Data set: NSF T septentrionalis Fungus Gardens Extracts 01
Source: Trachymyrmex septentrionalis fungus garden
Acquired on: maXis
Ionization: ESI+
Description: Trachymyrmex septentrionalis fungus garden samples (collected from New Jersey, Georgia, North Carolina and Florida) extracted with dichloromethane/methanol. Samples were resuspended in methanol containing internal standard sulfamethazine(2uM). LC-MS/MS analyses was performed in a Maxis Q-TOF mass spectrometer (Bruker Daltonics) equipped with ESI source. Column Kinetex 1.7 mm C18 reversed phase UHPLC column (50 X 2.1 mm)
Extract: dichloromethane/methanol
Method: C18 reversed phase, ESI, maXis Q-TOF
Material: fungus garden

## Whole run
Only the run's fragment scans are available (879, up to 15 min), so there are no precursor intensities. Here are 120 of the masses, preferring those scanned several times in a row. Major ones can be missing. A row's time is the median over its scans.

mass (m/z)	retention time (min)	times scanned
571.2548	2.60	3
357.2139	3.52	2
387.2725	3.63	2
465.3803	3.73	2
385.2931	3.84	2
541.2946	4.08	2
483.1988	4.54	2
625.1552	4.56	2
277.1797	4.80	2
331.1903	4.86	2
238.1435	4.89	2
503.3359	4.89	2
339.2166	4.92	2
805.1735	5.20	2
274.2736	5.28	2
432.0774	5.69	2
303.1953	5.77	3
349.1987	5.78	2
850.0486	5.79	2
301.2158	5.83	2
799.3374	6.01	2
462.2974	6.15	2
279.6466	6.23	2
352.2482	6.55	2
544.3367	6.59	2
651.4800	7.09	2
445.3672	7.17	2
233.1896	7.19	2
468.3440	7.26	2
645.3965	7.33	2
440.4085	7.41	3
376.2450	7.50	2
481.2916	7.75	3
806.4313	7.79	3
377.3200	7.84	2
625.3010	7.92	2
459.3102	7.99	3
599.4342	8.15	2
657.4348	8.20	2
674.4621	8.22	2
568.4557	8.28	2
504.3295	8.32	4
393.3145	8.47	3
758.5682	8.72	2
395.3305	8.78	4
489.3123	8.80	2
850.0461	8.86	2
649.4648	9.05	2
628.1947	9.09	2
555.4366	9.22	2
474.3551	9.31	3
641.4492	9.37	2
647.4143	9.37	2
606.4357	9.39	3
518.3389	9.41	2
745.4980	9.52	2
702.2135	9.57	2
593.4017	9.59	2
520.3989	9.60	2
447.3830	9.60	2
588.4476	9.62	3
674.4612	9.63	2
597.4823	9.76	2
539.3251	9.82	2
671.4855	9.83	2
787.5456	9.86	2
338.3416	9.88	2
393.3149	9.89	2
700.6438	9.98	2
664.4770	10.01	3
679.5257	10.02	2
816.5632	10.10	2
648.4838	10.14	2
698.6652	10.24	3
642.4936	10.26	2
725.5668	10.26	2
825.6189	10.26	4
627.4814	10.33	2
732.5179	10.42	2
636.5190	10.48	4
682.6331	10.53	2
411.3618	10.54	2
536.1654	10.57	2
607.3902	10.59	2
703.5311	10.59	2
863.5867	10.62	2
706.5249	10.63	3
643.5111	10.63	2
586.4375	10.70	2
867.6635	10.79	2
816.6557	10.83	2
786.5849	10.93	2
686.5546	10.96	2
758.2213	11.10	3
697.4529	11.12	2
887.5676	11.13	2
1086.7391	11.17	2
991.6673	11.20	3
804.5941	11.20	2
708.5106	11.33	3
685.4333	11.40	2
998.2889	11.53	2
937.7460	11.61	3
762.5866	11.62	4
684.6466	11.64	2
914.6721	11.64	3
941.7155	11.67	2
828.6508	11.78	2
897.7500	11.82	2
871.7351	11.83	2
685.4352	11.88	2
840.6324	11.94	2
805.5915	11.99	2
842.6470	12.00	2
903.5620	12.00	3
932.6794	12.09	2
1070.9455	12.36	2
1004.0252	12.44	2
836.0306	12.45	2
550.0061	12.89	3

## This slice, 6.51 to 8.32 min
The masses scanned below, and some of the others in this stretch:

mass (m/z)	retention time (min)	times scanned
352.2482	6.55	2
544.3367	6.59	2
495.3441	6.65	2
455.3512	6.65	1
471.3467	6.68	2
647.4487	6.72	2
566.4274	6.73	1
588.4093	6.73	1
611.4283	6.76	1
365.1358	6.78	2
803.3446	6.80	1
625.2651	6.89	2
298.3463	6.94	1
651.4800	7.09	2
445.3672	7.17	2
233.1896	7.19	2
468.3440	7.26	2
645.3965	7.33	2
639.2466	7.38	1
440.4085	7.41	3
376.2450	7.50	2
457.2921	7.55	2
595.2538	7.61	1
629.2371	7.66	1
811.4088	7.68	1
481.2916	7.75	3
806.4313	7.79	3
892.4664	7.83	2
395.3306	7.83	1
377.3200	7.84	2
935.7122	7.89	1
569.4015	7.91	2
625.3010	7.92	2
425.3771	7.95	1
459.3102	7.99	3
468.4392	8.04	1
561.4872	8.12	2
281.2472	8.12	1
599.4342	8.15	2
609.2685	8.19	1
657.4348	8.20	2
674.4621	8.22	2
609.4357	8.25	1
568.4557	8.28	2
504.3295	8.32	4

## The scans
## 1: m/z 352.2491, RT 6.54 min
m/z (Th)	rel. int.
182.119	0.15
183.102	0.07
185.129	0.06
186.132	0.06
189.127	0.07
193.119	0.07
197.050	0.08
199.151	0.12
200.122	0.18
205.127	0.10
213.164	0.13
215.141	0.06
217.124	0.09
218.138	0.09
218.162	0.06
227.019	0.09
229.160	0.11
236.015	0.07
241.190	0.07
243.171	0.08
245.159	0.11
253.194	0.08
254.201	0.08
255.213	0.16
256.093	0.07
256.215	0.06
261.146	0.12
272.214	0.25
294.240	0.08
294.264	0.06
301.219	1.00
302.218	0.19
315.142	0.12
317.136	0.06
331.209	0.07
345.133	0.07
Best ion formula, uncertain: C20H34NO4+. This scan alone may not settle the call.

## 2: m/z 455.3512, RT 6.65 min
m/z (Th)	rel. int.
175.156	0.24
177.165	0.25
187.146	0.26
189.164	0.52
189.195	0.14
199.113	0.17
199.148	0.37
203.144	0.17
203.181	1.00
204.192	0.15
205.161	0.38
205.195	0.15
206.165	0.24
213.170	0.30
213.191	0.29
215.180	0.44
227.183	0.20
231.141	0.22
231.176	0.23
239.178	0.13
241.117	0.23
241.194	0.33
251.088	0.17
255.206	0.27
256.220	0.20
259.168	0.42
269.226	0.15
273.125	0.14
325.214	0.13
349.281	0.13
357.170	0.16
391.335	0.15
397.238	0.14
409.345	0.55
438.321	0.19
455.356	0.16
Composition C30H47O3+; not identified further.

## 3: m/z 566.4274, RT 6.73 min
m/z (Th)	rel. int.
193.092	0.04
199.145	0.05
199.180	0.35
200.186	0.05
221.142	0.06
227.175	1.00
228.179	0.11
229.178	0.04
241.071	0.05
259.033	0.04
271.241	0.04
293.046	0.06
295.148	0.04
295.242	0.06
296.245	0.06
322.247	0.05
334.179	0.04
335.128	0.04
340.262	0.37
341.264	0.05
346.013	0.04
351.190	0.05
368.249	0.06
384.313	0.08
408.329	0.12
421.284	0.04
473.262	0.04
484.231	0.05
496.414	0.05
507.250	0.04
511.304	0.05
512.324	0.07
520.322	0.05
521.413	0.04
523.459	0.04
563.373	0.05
Likely formula C30H55N5O5 ([M+H]+, ion C30H56N5O5+). Class: Carboxylic acids and derivatives.
Assigned peaks: 351.190: C18H27N2O5+; 322.247: C18H32N3O2+; 295.242: C22H31+; 241.071: C12H9N4O2+; 227.175: C12H23N2O2+; 199.180: C11H23N2O+; 193.092: C5H13N4O4+
Ranked candidates for C30H55N5O5 [M+H]+: CC(C)CC1NC(=O)C(CC(C)C)NC(=O)C(CC(C)C)NC(=O)C(CC(C)C)NC(=O)C(CC(C)C)NC1=O (19%); Viscumamide, CCC(C)C1NC(=O)C(CC(C)C)NC(=O)C(C(C)CC)NC(=O)C(CC(C)C)NC(=O)C(CC(C)C)NC1=O (13%); Clavatustide C, CCC(C)C1NC(=O)C(CC(C)C)NC(=O)C(CC(C)C)NC(=O)C(CC(C)C)NC(=O)C(C(C)CC)NC1=O (7%); Cyclo-(L-Ile-Leu-Leu-Leu-Leu), CCC(C)C1NC(=O)C(CC(C)C)NC(=O)C(CC(C)C)NC(=O)C(CC(C)C)NC(=O)C(CC(C)C)NC1=O (7%); other (54%)

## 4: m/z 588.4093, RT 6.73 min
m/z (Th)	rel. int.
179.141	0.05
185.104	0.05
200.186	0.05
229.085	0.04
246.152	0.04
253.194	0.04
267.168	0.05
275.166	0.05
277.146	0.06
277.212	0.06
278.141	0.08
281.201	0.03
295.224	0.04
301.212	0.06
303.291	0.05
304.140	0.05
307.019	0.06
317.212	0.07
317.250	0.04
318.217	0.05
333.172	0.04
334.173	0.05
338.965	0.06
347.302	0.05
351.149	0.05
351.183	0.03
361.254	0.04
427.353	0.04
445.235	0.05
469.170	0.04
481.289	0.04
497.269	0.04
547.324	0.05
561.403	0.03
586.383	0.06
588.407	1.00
Elutes with scan 3, and together they fit one molecule, C30H55N5O5, as [M+H]+ there and [M+Na]+ here. Tentatively Viscumamide, CCC(C)C1NC(=O)C(CC(C)C)NC(=O)C(C(C)CC)NC(=O)C(CC(C)C)NC(=O)C(CC(C)C)NC1=O or a related isomer (C30H55N5O5, [M+Na]+). Class: Carboxylic acids and derivatives. Another ion of the same compound would help confirm this.
Assigned peaks: 588.407: C30H55N5NaO5+ (precursor); 334.173: C15H25N3NaO4+; 317.212: C20H29O3+; 304.140: C14H18N5O3+; 303.291: C21H37N+•; 301.212: C15H29N2O4+; 281.201: C19H25N2+; 267.168: C12H24N2NaO3+; 253.194: C19H25+; 246.152: C7H21N5NaO3+; 229.085: C14H13O3+; 179.141: C10H20NaO+

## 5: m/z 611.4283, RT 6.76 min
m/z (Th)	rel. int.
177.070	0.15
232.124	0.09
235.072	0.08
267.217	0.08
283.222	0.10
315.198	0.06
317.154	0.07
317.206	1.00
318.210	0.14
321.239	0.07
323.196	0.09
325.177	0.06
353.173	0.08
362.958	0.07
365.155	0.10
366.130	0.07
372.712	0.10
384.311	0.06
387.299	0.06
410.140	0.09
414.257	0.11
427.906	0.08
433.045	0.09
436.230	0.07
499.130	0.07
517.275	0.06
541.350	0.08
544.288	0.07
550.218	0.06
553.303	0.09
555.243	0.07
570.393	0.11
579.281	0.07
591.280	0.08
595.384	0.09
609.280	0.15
Best ion formula, uncertain: C36H60NaO6+. This scan alone may not settle the call.

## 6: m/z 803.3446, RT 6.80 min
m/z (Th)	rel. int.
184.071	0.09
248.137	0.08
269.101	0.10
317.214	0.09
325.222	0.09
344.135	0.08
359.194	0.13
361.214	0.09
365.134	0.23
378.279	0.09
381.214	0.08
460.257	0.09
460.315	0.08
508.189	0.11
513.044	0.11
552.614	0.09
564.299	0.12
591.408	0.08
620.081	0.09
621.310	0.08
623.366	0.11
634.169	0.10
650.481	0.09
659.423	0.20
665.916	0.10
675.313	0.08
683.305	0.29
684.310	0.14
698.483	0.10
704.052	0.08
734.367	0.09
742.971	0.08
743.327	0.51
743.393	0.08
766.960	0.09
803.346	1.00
Best ion formula, uncertain: C39H56NaO16+.

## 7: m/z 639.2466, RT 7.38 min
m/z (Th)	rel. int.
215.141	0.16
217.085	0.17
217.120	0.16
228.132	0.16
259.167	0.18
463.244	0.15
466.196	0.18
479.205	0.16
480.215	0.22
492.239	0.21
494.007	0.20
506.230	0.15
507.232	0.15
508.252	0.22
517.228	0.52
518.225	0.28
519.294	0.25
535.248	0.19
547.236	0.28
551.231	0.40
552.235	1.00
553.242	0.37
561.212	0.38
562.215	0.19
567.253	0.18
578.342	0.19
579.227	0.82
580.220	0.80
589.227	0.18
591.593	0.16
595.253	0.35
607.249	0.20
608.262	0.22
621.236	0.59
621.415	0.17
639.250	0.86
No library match. Formula: undetermined. Losses from the precursor: H2O to 621.236, C2H4O2 to 579.227.

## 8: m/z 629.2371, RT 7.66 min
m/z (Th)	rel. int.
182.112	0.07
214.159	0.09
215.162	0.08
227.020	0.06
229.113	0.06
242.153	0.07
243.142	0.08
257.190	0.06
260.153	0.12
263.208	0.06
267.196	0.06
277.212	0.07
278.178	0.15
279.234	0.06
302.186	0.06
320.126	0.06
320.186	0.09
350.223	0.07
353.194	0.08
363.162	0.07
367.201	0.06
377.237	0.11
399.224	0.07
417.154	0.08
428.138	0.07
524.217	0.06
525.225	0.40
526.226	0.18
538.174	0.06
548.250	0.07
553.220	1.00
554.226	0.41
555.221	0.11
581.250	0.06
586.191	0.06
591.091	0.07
Best ion formula, uncertain: C35H34N4NaO6+. This scan alone may not settle the call.
Assigned peaks: 538.174: C32H25N3NaO4+ (loss of C3H9NO2); 363.162: C15H24N4NaO5+; 350.223: C22H28N3O+; 320.186: C18H26NO4+; 278.178: C19H22N2+•; 257.190: C18H25O+; 243.142: C8H20N4NaO3+; 229.113: C5H17N4O6+; 214.159: C15H20N+; 182.112: C5H16N3O4+

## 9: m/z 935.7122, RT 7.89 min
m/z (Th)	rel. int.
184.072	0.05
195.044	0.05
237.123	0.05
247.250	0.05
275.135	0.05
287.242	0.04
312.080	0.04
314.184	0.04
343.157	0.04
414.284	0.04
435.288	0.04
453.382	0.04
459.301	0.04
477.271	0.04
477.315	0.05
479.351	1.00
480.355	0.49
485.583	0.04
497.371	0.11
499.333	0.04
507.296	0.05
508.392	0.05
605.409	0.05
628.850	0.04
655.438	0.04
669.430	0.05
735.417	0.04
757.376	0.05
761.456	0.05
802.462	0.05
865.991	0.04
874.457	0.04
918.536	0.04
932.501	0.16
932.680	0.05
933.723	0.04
Best ion formula, uncertain: C50H99N2O13+.
Assigned peaks: 655.438: C31H63N2O12+; 508.392: C37H50N+; 507.296: C28H43O8+; 479.351: C32H47O3+; 459.301: C30H39N2O2+; 453.382: C30H49N2O+; 435.288: C29H39O3+; 414.284: C22H40NO6+; 237.123: C12H17N2O3+; 195.044: C13H7O2+

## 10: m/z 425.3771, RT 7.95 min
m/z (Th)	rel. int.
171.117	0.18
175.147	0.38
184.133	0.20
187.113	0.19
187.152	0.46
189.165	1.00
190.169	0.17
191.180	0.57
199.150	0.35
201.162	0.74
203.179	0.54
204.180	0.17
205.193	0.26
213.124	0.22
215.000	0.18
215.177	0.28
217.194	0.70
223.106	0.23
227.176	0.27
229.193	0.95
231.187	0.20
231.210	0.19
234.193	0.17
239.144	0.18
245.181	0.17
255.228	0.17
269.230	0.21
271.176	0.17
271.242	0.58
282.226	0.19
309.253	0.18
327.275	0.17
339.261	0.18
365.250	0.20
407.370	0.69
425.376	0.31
Composition C30H49O+; not identified further.

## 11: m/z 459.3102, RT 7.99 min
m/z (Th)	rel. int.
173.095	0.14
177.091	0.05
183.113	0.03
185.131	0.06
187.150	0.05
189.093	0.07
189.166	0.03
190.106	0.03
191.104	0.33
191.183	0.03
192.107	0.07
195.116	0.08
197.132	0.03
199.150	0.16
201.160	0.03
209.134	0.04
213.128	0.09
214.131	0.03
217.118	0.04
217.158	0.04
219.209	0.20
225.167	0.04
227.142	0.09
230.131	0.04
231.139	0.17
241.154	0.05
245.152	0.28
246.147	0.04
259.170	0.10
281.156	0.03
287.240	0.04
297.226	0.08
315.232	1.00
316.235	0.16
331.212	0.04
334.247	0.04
Composition C28H43O5+; not identified further. This scan alone may not settle the call.
Assigned peaks: 315.232: C21H31O2+; 259.170: C17H23O2+; 231.139: C15H19O2+; 227.142: C16H19O+; 213.128: C15H17O+; 195.116: C15H15+; 177.091: C11H13O2+; 173.095: C12H13O+
Ranked candidates for C28H42O5 [M+H]+: Chaxine B, CC(C)C(C)C=CC(C)C1CCC2C(=CC(=O)OC3(C)CCC(O)CC3=O)C(=O)CCC21C (12%); CC(C)C(C)C=CC(C)C1CCC2C(=CC(=O)OC3CCC(C)(O)C(=O)C3)C(=O)CCC21C (3%); other (85%)

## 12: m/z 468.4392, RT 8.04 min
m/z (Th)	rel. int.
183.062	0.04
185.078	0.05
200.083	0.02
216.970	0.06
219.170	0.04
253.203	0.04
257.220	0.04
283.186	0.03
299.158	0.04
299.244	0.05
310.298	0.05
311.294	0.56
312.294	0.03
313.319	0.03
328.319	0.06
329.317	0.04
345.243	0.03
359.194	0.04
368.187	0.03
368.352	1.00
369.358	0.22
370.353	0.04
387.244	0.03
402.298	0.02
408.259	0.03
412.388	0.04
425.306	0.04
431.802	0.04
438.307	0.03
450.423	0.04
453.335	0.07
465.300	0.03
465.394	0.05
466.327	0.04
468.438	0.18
Composition C29H58NO3+; not identified further. This scan alone may not settle the call.
Assigned peaks: 468.438: C29H58NO3+ (precursor); 368.352: C23H46NO2+; 328.319: C20H42NO2+; 311.294: C20H39O2+

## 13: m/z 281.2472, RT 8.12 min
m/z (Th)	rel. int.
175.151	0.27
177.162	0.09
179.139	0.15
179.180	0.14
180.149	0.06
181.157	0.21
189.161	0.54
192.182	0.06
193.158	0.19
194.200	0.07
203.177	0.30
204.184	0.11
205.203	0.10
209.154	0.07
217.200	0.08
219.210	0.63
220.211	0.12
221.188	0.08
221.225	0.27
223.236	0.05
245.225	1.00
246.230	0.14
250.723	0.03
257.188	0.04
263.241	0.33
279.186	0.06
Composition C18H33O2+; not identified further. This scan alone may not settle the call.

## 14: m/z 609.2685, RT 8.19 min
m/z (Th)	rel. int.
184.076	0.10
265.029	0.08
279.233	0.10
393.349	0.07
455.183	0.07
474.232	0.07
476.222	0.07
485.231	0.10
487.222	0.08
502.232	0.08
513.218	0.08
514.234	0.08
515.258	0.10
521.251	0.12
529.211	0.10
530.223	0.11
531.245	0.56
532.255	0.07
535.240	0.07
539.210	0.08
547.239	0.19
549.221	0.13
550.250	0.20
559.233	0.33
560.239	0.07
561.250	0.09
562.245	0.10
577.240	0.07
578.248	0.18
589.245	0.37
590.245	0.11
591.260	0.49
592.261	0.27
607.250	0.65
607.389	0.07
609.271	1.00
Best ion formula, uncertain: C34H41O10+.

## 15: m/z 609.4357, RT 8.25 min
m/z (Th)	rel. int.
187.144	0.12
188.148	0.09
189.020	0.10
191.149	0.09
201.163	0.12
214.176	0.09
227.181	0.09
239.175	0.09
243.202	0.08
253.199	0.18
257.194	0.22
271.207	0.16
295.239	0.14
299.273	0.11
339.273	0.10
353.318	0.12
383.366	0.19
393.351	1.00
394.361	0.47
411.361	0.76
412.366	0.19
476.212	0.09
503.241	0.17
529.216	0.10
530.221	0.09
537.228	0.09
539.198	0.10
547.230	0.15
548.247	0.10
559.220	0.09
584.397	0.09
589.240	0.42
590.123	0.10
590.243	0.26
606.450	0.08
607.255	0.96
Best ion formula, uncertain: C35H61O8+. Much of the strong signal is not assigned to this ion.

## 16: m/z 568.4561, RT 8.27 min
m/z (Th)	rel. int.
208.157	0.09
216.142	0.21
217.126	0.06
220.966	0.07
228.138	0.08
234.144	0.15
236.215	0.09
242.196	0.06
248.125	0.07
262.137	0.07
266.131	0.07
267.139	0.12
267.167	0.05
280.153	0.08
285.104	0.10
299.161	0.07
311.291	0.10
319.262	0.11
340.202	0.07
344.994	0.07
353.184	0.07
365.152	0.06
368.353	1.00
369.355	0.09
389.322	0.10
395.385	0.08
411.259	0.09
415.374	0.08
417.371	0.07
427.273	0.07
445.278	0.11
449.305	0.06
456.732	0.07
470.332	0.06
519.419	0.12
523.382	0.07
Best ion formula, uncertain: C33H62NO6+. This scan alone may not settle the call.
Assigned peaks: 417.371: C28H49O2+; 368.353: C23H46NO2+; 319.262: C21H35O2+; 280.153: C15H22NO4+; 228.138: C15H18NO+

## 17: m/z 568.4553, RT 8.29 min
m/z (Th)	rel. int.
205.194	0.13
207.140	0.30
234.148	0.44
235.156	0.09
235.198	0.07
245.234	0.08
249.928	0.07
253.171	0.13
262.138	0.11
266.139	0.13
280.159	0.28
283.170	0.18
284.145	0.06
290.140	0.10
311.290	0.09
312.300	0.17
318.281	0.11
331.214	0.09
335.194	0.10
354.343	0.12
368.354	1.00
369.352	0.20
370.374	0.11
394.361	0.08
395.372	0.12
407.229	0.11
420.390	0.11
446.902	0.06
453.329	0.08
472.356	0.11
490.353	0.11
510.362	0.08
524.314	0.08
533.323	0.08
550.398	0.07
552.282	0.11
Best ion formula, uncertain: C33H62NO6+. This scan alone may not settle the call.

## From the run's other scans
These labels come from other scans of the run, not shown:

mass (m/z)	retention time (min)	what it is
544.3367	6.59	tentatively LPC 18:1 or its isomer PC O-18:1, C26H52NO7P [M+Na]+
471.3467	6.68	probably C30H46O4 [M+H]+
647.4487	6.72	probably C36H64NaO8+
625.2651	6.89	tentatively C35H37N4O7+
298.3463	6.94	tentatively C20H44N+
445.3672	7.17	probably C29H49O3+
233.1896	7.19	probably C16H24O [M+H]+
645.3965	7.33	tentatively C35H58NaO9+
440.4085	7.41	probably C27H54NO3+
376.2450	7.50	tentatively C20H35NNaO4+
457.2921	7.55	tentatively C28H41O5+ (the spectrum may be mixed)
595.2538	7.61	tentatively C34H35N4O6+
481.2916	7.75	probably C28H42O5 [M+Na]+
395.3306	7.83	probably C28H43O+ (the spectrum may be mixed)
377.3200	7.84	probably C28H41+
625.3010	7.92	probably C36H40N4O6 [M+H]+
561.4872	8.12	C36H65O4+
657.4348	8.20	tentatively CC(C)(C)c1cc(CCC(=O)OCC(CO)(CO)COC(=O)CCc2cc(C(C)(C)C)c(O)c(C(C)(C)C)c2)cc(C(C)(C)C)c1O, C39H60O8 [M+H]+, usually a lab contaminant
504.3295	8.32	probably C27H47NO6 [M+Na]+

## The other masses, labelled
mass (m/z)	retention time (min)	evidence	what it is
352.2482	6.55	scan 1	tentatively C20H34NO4+
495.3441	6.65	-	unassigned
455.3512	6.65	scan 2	probably C30H47O3+
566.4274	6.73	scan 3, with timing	probably [M+H]+ of the molecule that gives 588.4093 (tentatively Viscumamide or an isomer)
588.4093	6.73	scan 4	tentatively Viscumamide or an isomer, C30H55N5O5 [M+Na]+
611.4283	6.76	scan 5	tentatively C36H60NaO6+
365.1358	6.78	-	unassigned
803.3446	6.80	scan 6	tentatively C39H56NaO16+
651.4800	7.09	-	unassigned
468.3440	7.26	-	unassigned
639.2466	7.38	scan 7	unassigned
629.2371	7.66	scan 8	tentatively C35H34N4NaO6+
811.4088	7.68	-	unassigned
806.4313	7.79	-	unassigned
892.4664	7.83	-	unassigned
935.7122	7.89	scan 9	tentatively C50H99N2O13+
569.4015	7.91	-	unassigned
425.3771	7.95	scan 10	probably C30H49O+
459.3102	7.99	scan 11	probably C28H43O5+
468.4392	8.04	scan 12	probably C29H58NO3+
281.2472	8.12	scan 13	probably C18H33O2+
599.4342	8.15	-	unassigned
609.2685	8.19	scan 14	tentatively C34H41O10+
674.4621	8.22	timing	probably [M+NH4]+ of the molecule that gives 657.4348 (C39H60O8), usually a lab contaminant
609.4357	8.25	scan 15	tentatively C35H61O8+ (the spectrum may be mixed)
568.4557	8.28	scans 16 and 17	tentatively C33H62NO6+

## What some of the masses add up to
- At 6.73 min, 2 masses probably come from one molecule, tentatively Viscumamide or an isomer (C30H55N5O5): 588.4093 [M+Na]+ and 566.4274 [M+H]+.
- At 8.20 min, 2 masses probably come from one molecule, tentatively CC(C)(C)c1cc(CCC(=O)OCC(CO)(CO)COC(=O)CCc2cc(C(C)(C)C)c(O)c(C(C)(C)C)c2)cc(C(C)(C)C)c1O (C39H60O8), usually a lab contaminant: 657.4348 [M+H]+ and 674.4621 [M+NH4]+.